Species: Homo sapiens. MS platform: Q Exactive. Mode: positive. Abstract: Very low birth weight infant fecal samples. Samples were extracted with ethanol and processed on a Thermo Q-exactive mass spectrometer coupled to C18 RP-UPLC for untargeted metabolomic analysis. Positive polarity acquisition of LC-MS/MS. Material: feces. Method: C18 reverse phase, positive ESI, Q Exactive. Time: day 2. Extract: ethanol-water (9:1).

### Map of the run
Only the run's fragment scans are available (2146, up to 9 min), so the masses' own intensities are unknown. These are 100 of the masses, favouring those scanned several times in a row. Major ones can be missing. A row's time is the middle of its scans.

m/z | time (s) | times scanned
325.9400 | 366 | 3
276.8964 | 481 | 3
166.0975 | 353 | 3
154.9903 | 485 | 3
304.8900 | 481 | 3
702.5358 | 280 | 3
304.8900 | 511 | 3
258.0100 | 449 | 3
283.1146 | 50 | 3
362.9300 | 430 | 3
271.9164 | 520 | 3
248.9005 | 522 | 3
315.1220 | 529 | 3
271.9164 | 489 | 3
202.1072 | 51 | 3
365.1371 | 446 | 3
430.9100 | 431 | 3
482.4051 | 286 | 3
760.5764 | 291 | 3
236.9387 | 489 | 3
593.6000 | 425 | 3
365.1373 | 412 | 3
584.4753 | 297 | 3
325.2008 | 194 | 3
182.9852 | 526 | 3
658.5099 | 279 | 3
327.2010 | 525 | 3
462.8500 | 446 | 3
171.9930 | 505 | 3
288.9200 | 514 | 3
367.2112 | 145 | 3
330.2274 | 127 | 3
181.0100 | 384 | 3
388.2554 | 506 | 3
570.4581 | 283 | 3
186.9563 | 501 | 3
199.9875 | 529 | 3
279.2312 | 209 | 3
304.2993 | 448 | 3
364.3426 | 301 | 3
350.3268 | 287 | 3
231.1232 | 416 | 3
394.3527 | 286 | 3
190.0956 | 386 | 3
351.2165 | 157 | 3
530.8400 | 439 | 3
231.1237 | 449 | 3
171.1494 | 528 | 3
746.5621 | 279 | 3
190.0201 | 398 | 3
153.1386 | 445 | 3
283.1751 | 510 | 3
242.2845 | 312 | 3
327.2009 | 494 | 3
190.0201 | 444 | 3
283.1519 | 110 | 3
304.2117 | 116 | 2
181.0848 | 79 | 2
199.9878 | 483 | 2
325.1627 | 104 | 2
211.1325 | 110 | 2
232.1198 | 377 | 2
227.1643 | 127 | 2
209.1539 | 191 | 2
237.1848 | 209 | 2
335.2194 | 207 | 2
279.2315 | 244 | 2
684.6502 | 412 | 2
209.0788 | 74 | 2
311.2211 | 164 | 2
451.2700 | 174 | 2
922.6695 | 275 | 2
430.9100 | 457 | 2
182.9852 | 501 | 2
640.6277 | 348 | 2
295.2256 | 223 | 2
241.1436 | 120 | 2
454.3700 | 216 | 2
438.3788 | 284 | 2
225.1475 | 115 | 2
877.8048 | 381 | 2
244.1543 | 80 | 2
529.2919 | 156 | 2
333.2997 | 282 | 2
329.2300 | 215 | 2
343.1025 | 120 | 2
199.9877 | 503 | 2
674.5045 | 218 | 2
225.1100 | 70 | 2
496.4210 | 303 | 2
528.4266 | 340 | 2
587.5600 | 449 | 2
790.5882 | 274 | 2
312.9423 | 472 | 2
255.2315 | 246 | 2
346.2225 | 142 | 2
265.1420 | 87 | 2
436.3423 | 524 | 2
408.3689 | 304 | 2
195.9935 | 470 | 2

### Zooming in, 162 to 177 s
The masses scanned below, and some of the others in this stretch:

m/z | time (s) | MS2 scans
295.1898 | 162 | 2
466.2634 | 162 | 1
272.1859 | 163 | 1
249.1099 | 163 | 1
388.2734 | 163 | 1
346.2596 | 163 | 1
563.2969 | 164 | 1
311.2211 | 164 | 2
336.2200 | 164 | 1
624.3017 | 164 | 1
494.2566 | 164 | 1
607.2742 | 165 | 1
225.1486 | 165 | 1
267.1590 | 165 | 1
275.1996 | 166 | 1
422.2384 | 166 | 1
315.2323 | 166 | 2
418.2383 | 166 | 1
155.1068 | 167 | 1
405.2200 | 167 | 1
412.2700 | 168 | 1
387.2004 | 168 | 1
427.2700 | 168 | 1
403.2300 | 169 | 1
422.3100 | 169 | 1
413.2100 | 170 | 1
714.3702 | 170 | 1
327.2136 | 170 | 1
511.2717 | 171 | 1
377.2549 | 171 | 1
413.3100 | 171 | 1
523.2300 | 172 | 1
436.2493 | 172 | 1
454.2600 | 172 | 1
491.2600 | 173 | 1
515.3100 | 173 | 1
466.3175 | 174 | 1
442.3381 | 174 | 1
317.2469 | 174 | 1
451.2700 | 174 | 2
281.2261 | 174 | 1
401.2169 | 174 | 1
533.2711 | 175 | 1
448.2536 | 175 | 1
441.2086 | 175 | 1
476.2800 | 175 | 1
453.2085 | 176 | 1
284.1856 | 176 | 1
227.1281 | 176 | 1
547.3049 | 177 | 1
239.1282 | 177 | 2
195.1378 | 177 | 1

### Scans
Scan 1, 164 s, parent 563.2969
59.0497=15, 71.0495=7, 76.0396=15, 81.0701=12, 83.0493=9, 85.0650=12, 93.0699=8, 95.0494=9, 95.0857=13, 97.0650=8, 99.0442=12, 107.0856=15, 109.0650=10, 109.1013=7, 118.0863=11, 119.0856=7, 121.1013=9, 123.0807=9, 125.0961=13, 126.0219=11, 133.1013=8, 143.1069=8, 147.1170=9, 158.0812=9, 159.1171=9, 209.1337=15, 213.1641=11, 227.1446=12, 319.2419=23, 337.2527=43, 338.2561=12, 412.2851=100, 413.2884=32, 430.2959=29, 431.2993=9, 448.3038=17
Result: C26H47N2O9S+; most likely C26H43NO9S as [M+NH4]+. No structure assigned. Class: Steroids and steroid derivatives.
Peak assignments:
- 213.1641 C16H21+
- 209.1337 C16H17+
- 159.1171 C12H15+
- 158.0812 C7H12NO3+
- 147.1170 C11H15+
- 143.1069 C8H15O2+
- 133.1013 C10H13+
- 126.0219 C2H8NO3S+
- 125.0961 C8H13O+
- 123.0807 C8H11O+
- 121.1013 C9H13+
- 119.0856 C9H11+
- 118.0863 C5H12NO2+
- 109.1013 C8H13+
- 109.0650 C7H9O+
- 107.0856 C8H11+
- 99.0442 C5H7O2+
- 97.0650 C6H9O+
- 95.0857 C7H11+
- 95.0494 C6H7O+
- 93.0699 C7H9+
- 85.0650 C5H9O+
- 83.0493 C5H7O+
- 81.0701 C6H9+
- 76.0396 C2H6NO2+
- 71.0495 C4H7O+
- 59.0497 C3H7O+

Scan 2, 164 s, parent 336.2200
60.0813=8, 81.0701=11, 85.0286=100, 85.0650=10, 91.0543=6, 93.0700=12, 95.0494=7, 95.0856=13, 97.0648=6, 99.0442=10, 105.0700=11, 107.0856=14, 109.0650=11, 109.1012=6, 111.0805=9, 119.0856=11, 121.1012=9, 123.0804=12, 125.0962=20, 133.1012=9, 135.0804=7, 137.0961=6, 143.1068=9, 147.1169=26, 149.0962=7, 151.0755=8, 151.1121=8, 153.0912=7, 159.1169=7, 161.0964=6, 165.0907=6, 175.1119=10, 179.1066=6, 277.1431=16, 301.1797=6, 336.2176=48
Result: Best ion formula, uncertain: C19H30NO4+.
Peak assignments:
- 336.2176 C19H30NO4+ precursor
- 301.1797 C19H25O3+ (loss of H2O + NH3)
- 277.1431 C16H21O4+ (loss of C3H9N)
- 179.1066 C11H15O2+
- 175.1119 C12H15O+
- 165.0907 C10H13O2+
- 161.0964 C11H13O+
- 159.1169 C12H15+
- 153.0912 C9H13O2+
- 151.1121 C10H15O+
- 151.0755 C9H11O2+
- 149.0962 C10H13O+
- 147.1169 C11H15+
- 143.1068 C8H15O2+
- 137.0961 C9H13O+
- 135.0804 C9H11O+
- 133.1012 C10H13+
- 125.0962 C8H13O+
- 123.0804 C8H11O+
- 121.1012 C9H13+
- 119.0856 C9H11+
- 111.0805 C7H11O+
- 109.1012 C8H13+
- 109.0650 C7H9O+
- 107.0856 C8H11+
- 105.0700 C8H9+
- 99.0442 C5H7O2+
- 97.0648 C6H9O+
- 95.0856 C7H11+
- 95.0494 C6H7O+
- 93.0700 C7H9+
- 91.0543 C7H7+
- 85.0650 C5H9O+
- 85.0286 C4H5O2+
- 81.0701 C6H9+
- 60.0813 C3H10N+

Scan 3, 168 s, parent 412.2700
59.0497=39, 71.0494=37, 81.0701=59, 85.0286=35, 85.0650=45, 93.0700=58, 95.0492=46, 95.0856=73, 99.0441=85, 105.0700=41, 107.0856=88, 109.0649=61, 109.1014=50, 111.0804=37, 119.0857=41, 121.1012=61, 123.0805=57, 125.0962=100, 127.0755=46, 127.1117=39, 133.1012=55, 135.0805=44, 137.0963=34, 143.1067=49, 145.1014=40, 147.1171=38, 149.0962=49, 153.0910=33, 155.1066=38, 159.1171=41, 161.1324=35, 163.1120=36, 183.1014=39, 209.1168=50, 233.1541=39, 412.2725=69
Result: Best ion formula, uncertain: C22H38NO6+. Another ion of the same compound would help confirm this.
Peak assignments:
- 412.2725 C22H38NO6+ precursor
- 233.1541 C15H21O2+
- 209.1168 C12H17O3+
- 183.1014 C10H15O3+
- 163.1120 C11H15O+
- 161.1324 C12H17+
- 159.1171 C12H15+
- 155.1066 C9H15O2+
- 153.0910 C9H13O2+
- 149.0962 C10H13O+
- 147.1171 C11H15+
- 145.1014 C11H13+
- 143.1067 C8H15O2+
- 137.0963 C9H13O+
- 135.0805 C9H11O+
- 133.1012 C10H13+
- 127.1117 C8H15O+
- 127.0755 C7H11O2+
- 125.0962 C8H13O+
- 123.0805 C8H11O+
- 121.1012 C9H13+
- 119.0857 C9H11+
- 111.0804 C7H11O+
- 109.1014 C8H13+
- 109.0649 C7H9O+
- 107.0856 C8H11+
- 105.0700 C8H9+
- 99.0441 C5H7O2+
- 95.0856 C7H11+
- 95.0492 C6H7O+
- 93.0700 C7H9+
- 85.0650 C5H9O+
- 85.0286 C4H5O2+
- 81.0701 C6H9+
- 71.0494 C4H7O+
- 59.0497 C3H7O+

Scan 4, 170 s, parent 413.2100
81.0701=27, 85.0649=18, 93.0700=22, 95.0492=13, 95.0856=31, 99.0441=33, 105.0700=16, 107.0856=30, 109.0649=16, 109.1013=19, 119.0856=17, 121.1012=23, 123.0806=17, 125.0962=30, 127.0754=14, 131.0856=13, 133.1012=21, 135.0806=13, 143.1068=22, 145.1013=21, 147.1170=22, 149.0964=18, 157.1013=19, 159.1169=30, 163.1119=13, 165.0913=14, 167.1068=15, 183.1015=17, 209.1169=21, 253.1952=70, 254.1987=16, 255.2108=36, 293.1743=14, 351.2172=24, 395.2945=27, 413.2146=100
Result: Fragments with one fitting formula: 159.1169 C12H15+, 157.1013 C12H13+, 149.0964 C10H13O+, 147.1170 C11H15+, 145.1013 C11H13+, 133.1012 C10H13+, 131.0856 C10H11+, 121.1012 C9H13+, 119.0856 C9H11+, 109.1013 C8H13+, 109.0649 C7H9O+, 107.0856 C8H11+, 105.0700 C8H9+, 95.0856 C7H11+, 93.0700 C7H9+, 85.0649 C5H9O+, 81.0701 C6H9+. Ranked ion formulas (unconfirmed): C28H29O3+ 0.18. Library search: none.

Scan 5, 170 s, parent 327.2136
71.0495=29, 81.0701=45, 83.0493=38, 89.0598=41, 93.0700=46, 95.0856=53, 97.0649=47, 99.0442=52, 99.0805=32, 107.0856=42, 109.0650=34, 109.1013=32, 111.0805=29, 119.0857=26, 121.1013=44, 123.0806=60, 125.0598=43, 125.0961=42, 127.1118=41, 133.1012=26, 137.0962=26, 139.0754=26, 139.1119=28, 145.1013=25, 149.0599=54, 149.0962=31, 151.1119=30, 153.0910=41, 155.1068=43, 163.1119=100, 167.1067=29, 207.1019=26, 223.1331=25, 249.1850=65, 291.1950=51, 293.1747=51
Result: Fragments with one fitting formula: 145.1013 C11H13+, 133.1012 C10H13+, 121.1013 C9H13+, 119.0857 C9H11+, 109.1013 C8H13+, 109.0650 C7H9O+, 107.0856 C8H11+, 95.0856 C7H11+, 93.0700 C7H9+, 89.0598 C4H9O2+, 83.0493 C5H7O+, 81.0701 C6H9+, 71.0495 C4H7O+. Often a marker: 89.0598 (polyethylene glycol unit); isomers are possible. No formula scored well. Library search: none.

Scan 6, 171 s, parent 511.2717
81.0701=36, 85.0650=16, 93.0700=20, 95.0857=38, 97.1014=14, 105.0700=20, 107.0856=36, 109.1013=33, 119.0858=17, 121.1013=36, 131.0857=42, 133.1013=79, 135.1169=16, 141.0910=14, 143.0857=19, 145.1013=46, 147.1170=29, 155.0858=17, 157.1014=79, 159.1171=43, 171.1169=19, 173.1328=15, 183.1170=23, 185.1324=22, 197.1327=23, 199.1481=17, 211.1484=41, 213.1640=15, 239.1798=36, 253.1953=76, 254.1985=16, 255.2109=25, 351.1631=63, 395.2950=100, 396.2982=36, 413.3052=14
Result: C27H43O7S+; most likely C27H42O7S as [M+H]+. No structure assigned. Class: Steroids and steroid derivatives.
Peak assignments:
- 413.3052 C27H41O3+ (loss of H2O4S)
- 351.1631 C19H27O4S+
- 255.2109 C19H27+
- 253.1953 C19H25+
- 239.1798 C18H23+
- 213.1640 C16H21+
- 211.1484 C16H19+
- 199.1481 C15H19+
- 197.1327 C15H17+
- 185.1324 C14H17+
- 183.1170 C14H15+
- 173.1328 C13H17+
- 171.1169 C13H15+
- 159.1171 C12H15+
- 157.1014 C12H13+
- 155.0858 C12H11+
- 147.1170 C11H15+
- 145.1013 C11H13+
- 143.0857 C11H11+
- 141.0910 C8H13O2+
- 135.1169 C10H15+
- 133.1013 C10H13+
- 131.0857 C10H11+
- 121.1013 C9H13+
- 119.0858 C9H11+
- 109.1013 C8H13+
- 107.0856 C8H11+
- 105.0700 C8H9+
- 97.1014 C7H13+
- 95.0857 C7H11+
- 93.0700 C7H9+
- 85.0650 C5H9O+
- 81.0701 C6H9+

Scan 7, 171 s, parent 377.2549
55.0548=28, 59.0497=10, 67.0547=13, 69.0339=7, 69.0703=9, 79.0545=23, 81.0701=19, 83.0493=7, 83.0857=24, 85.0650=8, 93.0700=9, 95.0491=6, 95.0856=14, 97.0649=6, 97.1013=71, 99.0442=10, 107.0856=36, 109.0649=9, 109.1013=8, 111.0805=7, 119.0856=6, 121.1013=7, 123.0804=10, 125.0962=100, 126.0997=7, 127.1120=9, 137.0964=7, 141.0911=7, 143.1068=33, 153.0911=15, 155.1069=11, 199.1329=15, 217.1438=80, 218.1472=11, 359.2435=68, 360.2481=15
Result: Best ion formula, uncertain: C19H37O7+.
Peak assignments:
- 359.2435 C19H35O6+ (loss of H2O)
- 217.1438 C11H21O4+
- 199.1329 C11H19O3+
- 155.1069 C9H15O2+
- 153.0911 C9H13O2+
- 143.1068 C8H15O2+
- 141.0911 C8H13O2+
- 137.0964 C9H13O+
- 127.1120 C8H15O+
- 125.0962 C8H13O+
- 123.0804 C8H11O+
- 121.1013 C9H13+
- 119.0856 C9H11+
- 111.0805 C7H11O+
- 109.1013 C8H13+
- 109.0649 C7H9O+
- 107.0856 C8H11+
- 99.0442 C5H7O2+
- 97.1013 C7H13+
- 97.0649 C6H9O+
- 95.0856 C7H11+
- 95.0491 C6H7O+
- 93.0700 C7H9+
- 85.0650 C5H9O+
- 83.0857 C6H11+
- 83.0493 C5H7O+
- 81.0701 C6H9+
- 79.0545 C6H7+
- 69.0703 C5H9+
- 69.0339 C4H5O+
- 67.0547 C5H7+
- 59.0497 C3H7O+
- 55.0548 C4H7+

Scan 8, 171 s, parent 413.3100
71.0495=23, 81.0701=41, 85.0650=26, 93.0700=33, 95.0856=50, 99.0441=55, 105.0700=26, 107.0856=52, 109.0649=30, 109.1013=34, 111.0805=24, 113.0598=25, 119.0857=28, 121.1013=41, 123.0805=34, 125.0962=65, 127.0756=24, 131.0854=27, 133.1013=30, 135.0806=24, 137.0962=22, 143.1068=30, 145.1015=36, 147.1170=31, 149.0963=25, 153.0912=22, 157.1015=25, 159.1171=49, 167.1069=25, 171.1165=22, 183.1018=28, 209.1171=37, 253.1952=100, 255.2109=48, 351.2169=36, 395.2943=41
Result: Fragments with one fitting formula: 171.1165 C13H15+, 159.1171 C12H15+, 157.1015 C12H13+, 147.1170 C11H15+, 145.1015 C11H13+, 133.1013 C10H13+, 131.0854 C10H11+, 127.0756 C7H11O2+, 121.1013 C9H13+, 119.0857 C9H11+, 109.1013 C8H13+, 107.0856 C8H11+, 105.0700 C8H9+, 95.0856 C7H11+, 93.0700 C7H9+, 85.0650 C5H9O+, 81.0701 C6H9+, 71.0495 C4H7O+. No formula scored well. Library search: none.

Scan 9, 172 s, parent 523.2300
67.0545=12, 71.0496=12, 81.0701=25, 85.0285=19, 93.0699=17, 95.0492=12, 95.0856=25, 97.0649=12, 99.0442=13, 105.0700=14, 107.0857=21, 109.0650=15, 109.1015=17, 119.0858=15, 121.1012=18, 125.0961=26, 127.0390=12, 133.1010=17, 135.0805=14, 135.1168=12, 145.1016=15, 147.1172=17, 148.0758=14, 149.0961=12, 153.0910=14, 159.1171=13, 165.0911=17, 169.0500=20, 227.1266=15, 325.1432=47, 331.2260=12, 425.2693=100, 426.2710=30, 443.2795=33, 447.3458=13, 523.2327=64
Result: Fragments with one fitting formula: 159.1171 C12H15+, 147.1172 C11H15+, 145.1016 C11H13+, 135.1168 C10H15+, 133.1010 C10H13+, 121.1012 C9H13+, 119.0858 C9H11+, 109.1015 C8H13+, 109.0650 C7H9O+, 107.0857 C8H11+, 105.0700 C8H9+, 99.0442 C5H7O2+, 97.0649 C6H9O+, 95.0856 C7H11+, 93.0699 C7H9+, 85.0285 C4H5O2+, 81.0701 C6H9+, 71.0496 C4H7O+, 67.0545 C5H7+. No formula scored well. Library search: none.

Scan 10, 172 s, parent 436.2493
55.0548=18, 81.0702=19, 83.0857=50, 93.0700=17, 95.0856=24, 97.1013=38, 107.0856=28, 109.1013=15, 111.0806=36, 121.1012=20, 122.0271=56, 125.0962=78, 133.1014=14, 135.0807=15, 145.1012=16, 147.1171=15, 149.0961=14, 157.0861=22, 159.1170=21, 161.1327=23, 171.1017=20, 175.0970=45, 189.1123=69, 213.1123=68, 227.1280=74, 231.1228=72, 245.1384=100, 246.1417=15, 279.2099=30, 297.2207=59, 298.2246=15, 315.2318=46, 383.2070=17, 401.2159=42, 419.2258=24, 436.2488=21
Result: Best ion formula, uncertain: C24H38NO4S+. This scan alone may not settle the call.
Peak assignments:
- 436.2488 C24H38NO4S+ precursor
- 419.2258 C24H35O4S+ (loss of NH3)
- 401.2159 C24H33O3S+ (loss of H2O + NH3)
- 315.2318 C21H31O2+
- 297.2207 C21H29O+
- 279.2099 C21H27+
- 227.1280 C12H19O4+
- 213.1123 C11H17O4+
- 189.1123 C9H17O4+
- 175.0970 C8H15O4+
- 171.1017 C9H15O3+
- 161.1327 C12H17+
- 159.1170 C12H15+
- 157.0861 C8H13O3+
- 149.0961 C10H13O+
- 147.1171 C11H15+
- 145.1012 C11H13+
- 135.0807 C9H11O+
- 133.1014 C10H13+
- 125.0962 C8H13O+
- 122.0271 C3H8NO2S+
- 121.1012 C9H13+
- 111.0806 C7H11O+
- 109.1013 C8H13+
- 107.0856 C8H11+
- 97.1013 C7H13+
- 95.0856 C7H11+
- 93.0700 C7H9+
- 83.0857 C6H11+
- 81.0702 C6H9+
- 55.0548 C4H7+
Possible structures for C24H37NO4S [M+H]+ (probability):
- CC(=O)C1C(SCC(N)C(=O)O)CC2C3CC=C4CC(O)CCC4(C)C3CCC21C (0.34)
- something else (0.66)

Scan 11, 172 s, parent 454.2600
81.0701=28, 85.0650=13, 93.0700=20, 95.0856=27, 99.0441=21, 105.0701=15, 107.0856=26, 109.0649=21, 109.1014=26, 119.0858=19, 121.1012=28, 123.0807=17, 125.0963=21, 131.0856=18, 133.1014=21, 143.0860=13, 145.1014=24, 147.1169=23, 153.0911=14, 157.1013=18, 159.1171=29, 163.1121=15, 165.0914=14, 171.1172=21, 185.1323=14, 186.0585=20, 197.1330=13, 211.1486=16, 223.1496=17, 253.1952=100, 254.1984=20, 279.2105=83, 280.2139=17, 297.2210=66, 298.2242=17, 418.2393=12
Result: Best ion formula, uncertain: C24H40NO5S+. This scan alone may not settle the call.
Peak assignments:
- 418.2393 C24H36NO3S+ (loss of 2 H2O)
- 297.2210 C21H29O+
- 279.2105 C21H27+
- 253.1952 C19H25+
- 211.1486 C16H19+
- 197.1330 C15H17+
- 186.0585 C8H12NO2S+
- 185.1323 C14H17+
- 171.1172 C13H15+
- 165.0914 C10H13O2+
- 163.1121 C11H15O+
- 159.1171 C12H15+
- 157.1013 C12H13+
- 153.0911 C9H13O2+
- 147.1169 C11H15+
- 145.1014 C11H13+
- 143.0860 C11H11+
- 133.1014 C10H13+
- 131.0856 C10H11+
- 125.0963 C8H13O+
- 123.0807 C8H11O+
- 121.1012 C9H13+
- 119.0858 C9H11+
- 109.1014 C8H13+
- 109.0649 C7H9O+
- 107.0856 C8H11+
- 105.0701 C8H9+
- 99.0441 C5H7O2+
- 95.0856 C7H11+
- 93.0700 C7H9+
- 85.0650 C5H9O+
- 81.0701 C6H9+

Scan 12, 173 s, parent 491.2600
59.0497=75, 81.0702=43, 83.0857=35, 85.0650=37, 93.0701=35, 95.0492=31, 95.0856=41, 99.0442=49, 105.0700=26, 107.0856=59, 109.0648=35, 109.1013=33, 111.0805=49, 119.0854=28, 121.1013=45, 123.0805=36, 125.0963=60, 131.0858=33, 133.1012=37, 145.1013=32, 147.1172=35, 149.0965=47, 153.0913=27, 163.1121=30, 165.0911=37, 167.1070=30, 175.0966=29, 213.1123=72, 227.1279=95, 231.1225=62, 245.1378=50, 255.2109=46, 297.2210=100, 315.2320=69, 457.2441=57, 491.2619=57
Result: Best ion formula, uncertain: C25H40NaO8+. This scan alone may not settle the call.
Peak assignments:
- 491.2619 C25H40NaO8+ precursor
- 315.2320 C21H31O2+
- 297.2210 C21H29O+
- 255.2109 C19H27+
- 245.1378 C12H21O5+
- 231.1225 C11H19O5+
- 227.1279 C12H19O4+
- 213.1123 C11H17O4+
- 175.0966 C8H15O4+
- 167.1070 C10H15O2+
- 165.0911 C10H13O2+
- 163.1121 C11H15O+
- 153.0913 C9H13O2+
- 149.0965 C10H13O+
- 147.1172 C11H15+
- 145.1013 C11H13+
- 133.1012 C10H13+
- 131.0858 C10H11+
- 125.0963 C8H13O+
- 123.0805 C8H11O+
- 121.1013 C9H13+
- 119.0854 C9H11+
- 111.0805 C7H11O+
- 109.1013 C8H13+
- 109.0648 C7H9O+
- 107.0856 C8H11+
- 105.0700 C8H9+
- 99.0442 C5H7O2+
- 95.0856 C7H11+
- 95.0492 C6H7O+
- 93.0701 C7H9+
- 85.0650 C5H9O+
- 83.0857 C6H11+
- 81.0702 C6H9+
- 59.0497 C3H7O+

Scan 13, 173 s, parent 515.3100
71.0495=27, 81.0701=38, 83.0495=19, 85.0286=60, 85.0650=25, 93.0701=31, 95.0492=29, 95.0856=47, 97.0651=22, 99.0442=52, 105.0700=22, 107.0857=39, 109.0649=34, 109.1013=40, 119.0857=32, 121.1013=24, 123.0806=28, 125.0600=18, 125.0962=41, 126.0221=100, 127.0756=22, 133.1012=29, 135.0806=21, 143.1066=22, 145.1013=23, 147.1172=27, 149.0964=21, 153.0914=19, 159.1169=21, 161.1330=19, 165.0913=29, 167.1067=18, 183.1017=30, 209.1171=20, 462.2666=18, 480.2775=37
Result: Fragments with one fitting formula: 161.1330 C12H17+, 159.1169 C12H15+, 149.0964 C10H13O+, 147.1172 C11H15+, 145.1013 C11H13+, 135.0806 C9H11O+, 133.1012 C10H13+, 127.0756 C7H11O2+, 125.0600 C7H9O2+, 121.1013 C9H13+, 119.0857 C9H11+, 109.1013 C8H13+, 107.0857 C8H11+, 105.0700 C8H9+, 97.0651 C6H9O+, 95.0856 C7H11+, 93.0701 C7H9+, 85.0650 C5H9O+, 85.0286 C4H5O2+, 83.0495 C5H7O+, 81.0701 C6H9+, 71.0495 C4H7O+. Ranked ion formulas (unconfirmed): C25H49NaO7P+ 0.18; C29H43N2O6+ 0.09. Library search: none.

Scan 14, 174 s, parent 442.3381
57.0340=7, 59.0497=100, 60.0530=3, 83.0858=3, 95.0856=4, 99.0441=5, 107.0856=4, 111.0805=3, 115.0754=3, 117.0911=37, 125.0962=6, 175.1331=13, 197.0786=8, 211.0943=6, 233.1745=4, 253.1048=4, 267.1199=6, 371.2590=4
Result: [M+NH4]+ of C21H44O8; best candidate, uncertain: PPG (7), CC(O)COC(C)COC(C)COC(C)COC(C)COC(C)COC(C)CO. Class: Organooxygen compounds.
Peak assignments:
- 175.1331 C9H19O3+
- 125.0962 C8H13O+
- 117.0911 C6H13O2+
- 107.0856 C8H11+
- 99.0441 C5H7O2+
- 59.0497 C3H7O+
- 57.0340 C3H5O+
Possible structures for C21H44O8 [M+NH4]+ (probability):
- PPG (7), CC(O)COC(C)COC(C)COC(C)COC(C)COC(C)COC(C)CO (0.70)
- CC(O)COCC(C)OCC(C)OCC(C)OCC(C)OCC(C)OCC(C)O (0.05)
- something else (0.25)

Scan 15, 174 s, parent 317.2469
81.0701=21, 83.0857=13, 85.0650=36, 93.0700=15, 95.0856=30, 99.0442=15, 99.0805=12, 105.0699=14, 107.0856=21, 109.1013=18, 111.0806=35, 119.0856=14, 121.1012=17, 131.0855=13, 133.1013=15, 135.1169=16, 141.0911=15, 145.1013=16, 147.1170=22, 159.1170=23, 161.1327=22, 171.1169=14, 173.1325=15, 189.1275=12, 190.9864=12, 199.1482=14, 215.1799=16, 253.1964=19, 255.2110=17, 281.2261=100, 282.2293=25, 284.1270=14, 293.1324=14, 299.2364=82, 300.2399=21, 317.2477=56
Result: Tentative: pregnenolone (C21H32O2, [M+H]+), CC(=O)C1CCC2C3CC=C4CC(O)CCC4(C)C3CCC12C, or a close isomer. Compound class: Lipids and lipid-like molecules / Steroids and steroid derivatives.
Peak assignments:
- 317.2477 C21H33O2+ precursor
- 299.2364 C21H31O+ (loss of H2O)
- 281.2261 C21H29+ (loss of 2 H2O)
- 255.2110 C19H27+ (loss of C2H6O2)
- 215.1799 C16H23+
- 199.1482 C15H19+
- 173.1325 C13H17+
- 171.1169 C13H15+
- 161.1327 C12H17+
- 159.1170 C12H15+
- 147.1170 C11H15+
- 145.1013 C11H13+
- 135.1169 C10H15+
- 133.1013 C10H13+
- 131.0855 C10H11+
- 121.1012 C9H13+
- 119.0856 C9H11+
- 109.1013 C8H13+
- 107.0856 C8H11+
- 105.0699 C8H9+
- 95.0856 C7H11+
- 93.0700 C7H9+
- 85.0650 C5H9O+
- 81.0701 C6H9+

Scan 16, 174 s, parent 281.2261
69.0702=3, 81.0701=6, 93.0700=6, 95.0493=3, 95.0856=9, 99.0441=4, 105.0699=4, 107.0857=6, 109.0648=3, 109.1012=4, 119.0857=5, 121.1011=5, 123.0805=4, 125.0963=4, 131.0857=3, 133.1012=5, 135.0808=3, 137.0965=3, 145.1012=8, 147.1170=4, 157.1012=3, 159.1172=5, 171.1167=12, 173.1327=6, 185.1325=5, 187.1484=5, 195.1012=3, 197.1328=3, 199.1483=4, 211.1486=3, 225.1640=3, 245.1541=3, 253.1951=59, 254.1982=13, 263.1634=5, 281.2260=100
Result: Elutes with scan 15, and together they fit one molecule, C21H32O2, as [M+H]+ there and [M+H-2H2O]+ here. That would make the ion C21H29+.
Peak assignments:
- 281.2260 C21H29+ precursor
- 253.1951 C19H25+ (loss of C2H4)
- 225.1640 C17H21+ (loss of C4H8)
- 211.1486 C16H19+ (loss of C5H10)
- 199.1483 C15H19+ (loss of C6H10)
- 197.1328 C15H17+ (loss of C6H12)
- 187.1484 C14H19+ (loss of C7H10)
- 185.1325 C14H17+ (loss of C7H12)
- 173.1327 C13H17+
- 171.1167 C13H15+
- 159.1172 C12H15+
- 157.1012 C12H13+
- 147.1170 C11H15+
- 145.1012 C11H13+
- 133.1012 C10H13+
- 131.0857 C10H11+
- 121.1011 C9H13+
- 119.0857 C9H11+
- 109.1012 C8H13+
- 107.0857 C8H11+
- 105.0699 C8H9+
- 95.0856 C7H11+
- 93.0700 C7H9+
- 81.0701 C6H9+
- 69.0702 C5H9+

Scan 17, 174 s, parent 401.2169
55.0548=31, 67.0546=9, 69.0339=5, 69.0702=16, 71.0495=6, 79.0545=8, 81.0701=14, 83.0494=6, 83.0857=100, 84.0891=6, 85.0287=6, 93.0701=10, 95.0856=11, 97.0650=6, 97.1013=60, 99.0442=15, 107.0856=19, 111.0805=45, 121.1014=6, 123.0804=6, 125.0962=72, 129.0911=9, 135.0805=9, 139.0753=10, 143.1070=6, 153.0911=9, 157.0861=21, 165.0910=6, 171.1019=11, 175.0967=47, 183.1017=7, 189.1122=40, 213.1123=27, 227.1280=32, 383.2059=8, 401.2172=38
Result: Best ion formula, uncertain: C20H33O8+.
Peak assignments:
- 401.2172 C20H33O8+ precursor
- 383.2059 C20H31O7+ (loss of H2O)
- 227.1280 C12H19O4+
- 213.1123 C11H17O4+
- 189.1122 C9H17O4+
- 183.1017 C10H15O3+
- 175.0967 C8H15O4+
- 171.1019 C9H15O3+
- 165.0910 C10H13O2+
- 157.0861 C8H13O3+
- 153.0911 C9H13O2+
- 143.1070 C8H15O2+
- 139.0753 C8H11O2+
- 135.0805 C9H11O+
- 129.0911 C7H13O2+
- 125.0962 C8H13O+
- 123.0804 C8H11O+
- 121.1014 C9H13+
- 111.0805 C7H11O+
- 107.0856 C8H11+
- 99.0442 C5H7O2+
- 97.1013 C7H13+
- 97.0650 C6H9O+
- 95.0856 C7H11+
- 93.0701 C7H9+
- 85.0287 C4H5O2+
- 83.0857 C6H11+
- 83.0494 C5H7O+
- 81.0701 C6H9+
- 79.0545 C6H7+
- 71.0495 C4H7O+
- 69.0702 C5H9+
- 69.0339 C4H5O+
- 67.0546 C5H7+
- 55.0548 C4H7+

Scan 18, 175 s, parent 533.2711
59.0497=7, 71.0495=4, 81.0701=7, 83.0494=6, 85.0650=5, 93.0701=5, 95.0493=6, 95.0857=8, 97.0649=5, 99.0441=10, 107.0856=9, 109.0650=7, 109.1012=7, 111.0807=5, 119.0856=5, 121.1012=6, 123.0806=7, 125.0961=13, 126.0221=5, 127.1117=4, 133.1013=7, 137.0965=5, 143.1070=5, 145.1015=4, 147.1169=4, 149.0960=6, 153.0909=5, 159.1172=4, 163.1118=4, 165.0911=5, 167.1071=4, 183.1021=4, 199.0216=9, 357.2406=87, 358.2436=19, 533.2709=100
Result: Best ion formula, uncertain: C27H42NaO9+.
Peak assignments:
- 533.2709 C27H42NaO9+ precursor
- 357.2406 C21H34NaO3+
- 199.0216 C6H8NaO6+
- 183.1021 C10H15O3+
- 167.1071 C10H15O2+
- 165.0911 C10H13O2+
- 163.1118 C11H15O+
- 159.1172 C12H15+
- 153.0909 C9H13O2+
- 149.0960 C10H13O+
- 147.1169 C11H15+
- 145.1015 C11H13+
- 143.1070 C8H15O2+
- 137.0965 C9H13O+
- 133.1013 C10H13+
- 127.1117 C8H15O+
- 125.0961 C8H13O+
- 123.0806 C8H11O+
- 121.1012 C9H13+
- 119.0856 C9H11+
- 111.0807 C7H11O+
- 109.1012 C8H13+
- 109.0650 C7H9O+
- 107.0856 C8H11+
- 99.0441 C5H7O2+
- 97.0649 C6H9O+
- 95.0857 C7H11+
- 95.0493 C6H7O+
- 93.0701 C7H9+
- 85.0650 C5H9O+
- 83.0494 C5H7O+
- 81.0701 C6H9+
- 71.0495 C4H7O+
- 59.0497 C3H7O+

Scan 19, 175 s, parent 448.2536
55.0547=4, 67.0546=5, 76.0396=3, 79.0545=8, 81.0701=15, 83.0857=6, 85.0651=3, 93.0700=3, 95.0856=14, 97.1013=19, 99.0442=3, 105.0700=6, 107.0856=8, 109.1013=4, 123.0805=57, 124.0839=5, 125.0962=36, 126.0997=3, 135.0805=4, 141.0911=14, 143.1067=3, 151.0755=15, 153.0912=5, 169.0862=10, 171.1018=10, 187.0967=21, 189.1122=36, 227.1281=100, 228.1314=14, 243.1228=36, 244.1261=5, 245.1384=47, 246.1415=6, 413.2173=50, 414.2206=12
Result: Best ion formula, uncertain: C21H38NO9+.
Peak assignments:
- 413.2173 C21H33O8+ (loss of H2O + NH3)
- 245.1384 C12H21O5+
- 243.1228 C12H19O5+
- 227.1281 C12H19O4+
- 189.1122 C9H17O4+
- 187.0967 C9H15O4+
- 171.1018 C9H15O3+
- 169.0862 C9H13O3+
- 153.0912 C9H13O2+
- 151.0755 C9H11O2+
- 141.0911 C8H13O2+
- 125.0962 C8H13O+
- 123.0805 C8H11O+
- 107.0856 C8H11+
- 105.0700 C8H9+
- 97.1013 C7H13+
- 95.0856 C7H11+
- 83.0857 C6H11+
- 81.0701 C6H9+
- 79.0545 C6H7+
- 67.0546 C5H7+
- 55.0547 C4H7+

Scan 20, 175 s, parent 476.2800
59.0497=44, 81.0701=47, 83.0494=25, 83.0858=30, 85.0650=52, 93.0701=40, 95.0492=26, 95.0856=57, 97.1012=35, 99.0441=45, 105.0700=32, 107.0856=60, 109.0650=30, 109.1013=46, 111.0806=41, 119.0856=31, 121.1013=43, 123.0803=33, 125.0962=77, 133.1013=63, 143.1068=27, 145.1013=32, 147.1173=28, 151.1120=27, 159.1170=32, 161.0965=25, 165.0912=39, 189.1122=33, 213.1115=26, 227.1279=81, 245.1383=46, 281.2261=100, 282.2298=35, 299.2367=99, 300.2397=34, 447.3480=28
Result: Fragments with one fitting formula: 159.1170 C12H15+, 151.1120 C10H15O+, 147.1173 C11H15+, 145.1013 C11H13+, 133.1013 C10H13+, 121.1013 C9H13+, 119.0856 C9H11+, 109.1013 C8H13+, 109.0650 C7H9O+, 107.0856 C8H11+, 105.0700 C8H9+, 97.1012 C7H13+, 95.0856 C7H11+, 93.0701 C7H9+, 85.0650 C5H9O+, 83.0858 C6H11+, 83.0494 C5H7O+, 81.0701 C6H9+, 59.0497 C3H7O+. No formula scored well. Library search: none.

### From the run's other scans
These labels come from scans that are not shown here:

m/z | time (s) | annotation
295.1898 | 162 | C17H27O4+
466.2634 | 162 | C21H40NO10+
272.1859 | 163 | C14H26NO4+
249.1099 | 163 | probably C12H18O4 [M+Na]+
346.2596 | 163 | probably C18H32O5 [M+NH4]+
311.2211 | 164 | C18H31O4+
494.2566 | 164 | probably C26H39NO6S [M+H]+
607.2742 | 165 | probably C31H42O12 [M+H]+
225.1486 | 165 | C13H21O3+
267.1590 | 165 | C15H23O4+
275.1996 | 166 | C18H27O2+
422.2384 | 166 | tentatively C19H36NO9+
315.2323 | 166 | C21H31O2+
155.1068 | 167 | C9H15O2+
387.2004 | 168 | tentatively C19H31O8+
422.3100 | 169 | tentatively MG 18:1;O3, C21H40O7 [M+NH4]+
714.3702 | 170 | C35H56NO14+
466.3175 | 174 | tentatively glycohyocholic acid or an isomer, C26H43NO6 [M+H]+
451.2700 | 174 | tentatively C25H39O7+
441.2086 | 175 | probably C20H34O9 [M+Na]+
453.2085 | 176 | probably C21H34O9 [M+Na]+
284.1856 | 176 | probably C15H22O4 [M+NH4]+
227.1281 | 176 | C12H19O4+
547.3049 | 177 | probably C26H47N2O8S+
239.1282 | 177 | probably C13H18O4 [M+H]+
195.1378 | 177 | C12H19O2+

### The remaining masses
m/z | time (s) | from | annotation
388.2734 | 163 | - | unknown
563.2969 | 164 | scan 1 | probably C26H43NO9S [M+NH4]+
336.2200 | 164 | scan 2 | tentatively C19H30NO4+
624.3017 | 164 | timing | probably [M+NH4]+ of the molecule that gives 607.2742 (C31H42O12)
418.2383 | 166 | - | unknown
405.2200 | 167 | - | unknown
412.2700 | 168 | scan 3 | tentatively C22H38NO6+
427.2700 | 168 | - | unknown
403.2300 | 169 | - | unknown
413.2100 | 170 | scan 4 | unknown
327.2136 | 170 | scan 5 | unknown
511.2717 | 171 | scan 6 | probably C27H42O7S [M+H]+
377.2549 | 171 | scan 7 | tentatively C19H37O7+
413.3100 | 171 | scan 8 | unknown
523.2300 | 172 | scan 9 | unknown
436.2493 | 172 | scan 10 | tentatively C24H38NO4S+
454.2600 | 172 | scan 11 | tentatively C24H40NO5S+
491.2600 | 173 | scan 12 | tentatively C25H40NaO8+
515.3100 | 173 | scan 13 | unknown
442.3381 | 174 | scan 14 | tentatively PPG (7), C21H44O8 [M+NH4]+, usually a lab contaminant
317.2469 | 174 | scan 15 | tentatively pregnenolone or an isomer, C21H32O2 [M+H]+
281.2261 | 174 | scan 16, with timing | probably [M+H-2H2O]+ of the molecule that gives 317.2469 (tentatively pregnenolone or an isomer)
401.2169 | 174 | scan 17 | tentatively C20H33O8+
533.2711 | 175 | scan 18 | tentatively C27H42NaO9+
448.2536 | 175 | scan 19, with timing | probably [M+NH4]+ of the molecule that gives 453.2085 (C21H34O9)
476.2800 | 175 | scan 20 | unknown

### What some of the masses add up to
- At 165 s, 2 masses probably come from one molecule, C31H42O12: 607.2742 [M+H]+ and 624.3017 [M+NH4]+.
- At 174 s, 2 masses probably come from one molecule, tentatively pregnenolone or an isomer (C21H32O2): 317.2469 [M+H]+ and 281.2261 [M+H-2H2O]+.
- At 176 s, 2 masses probably come from one molecule, C21H34O9: 453.2085 [M+Na]+ and 448.2536 [M+NH4]+.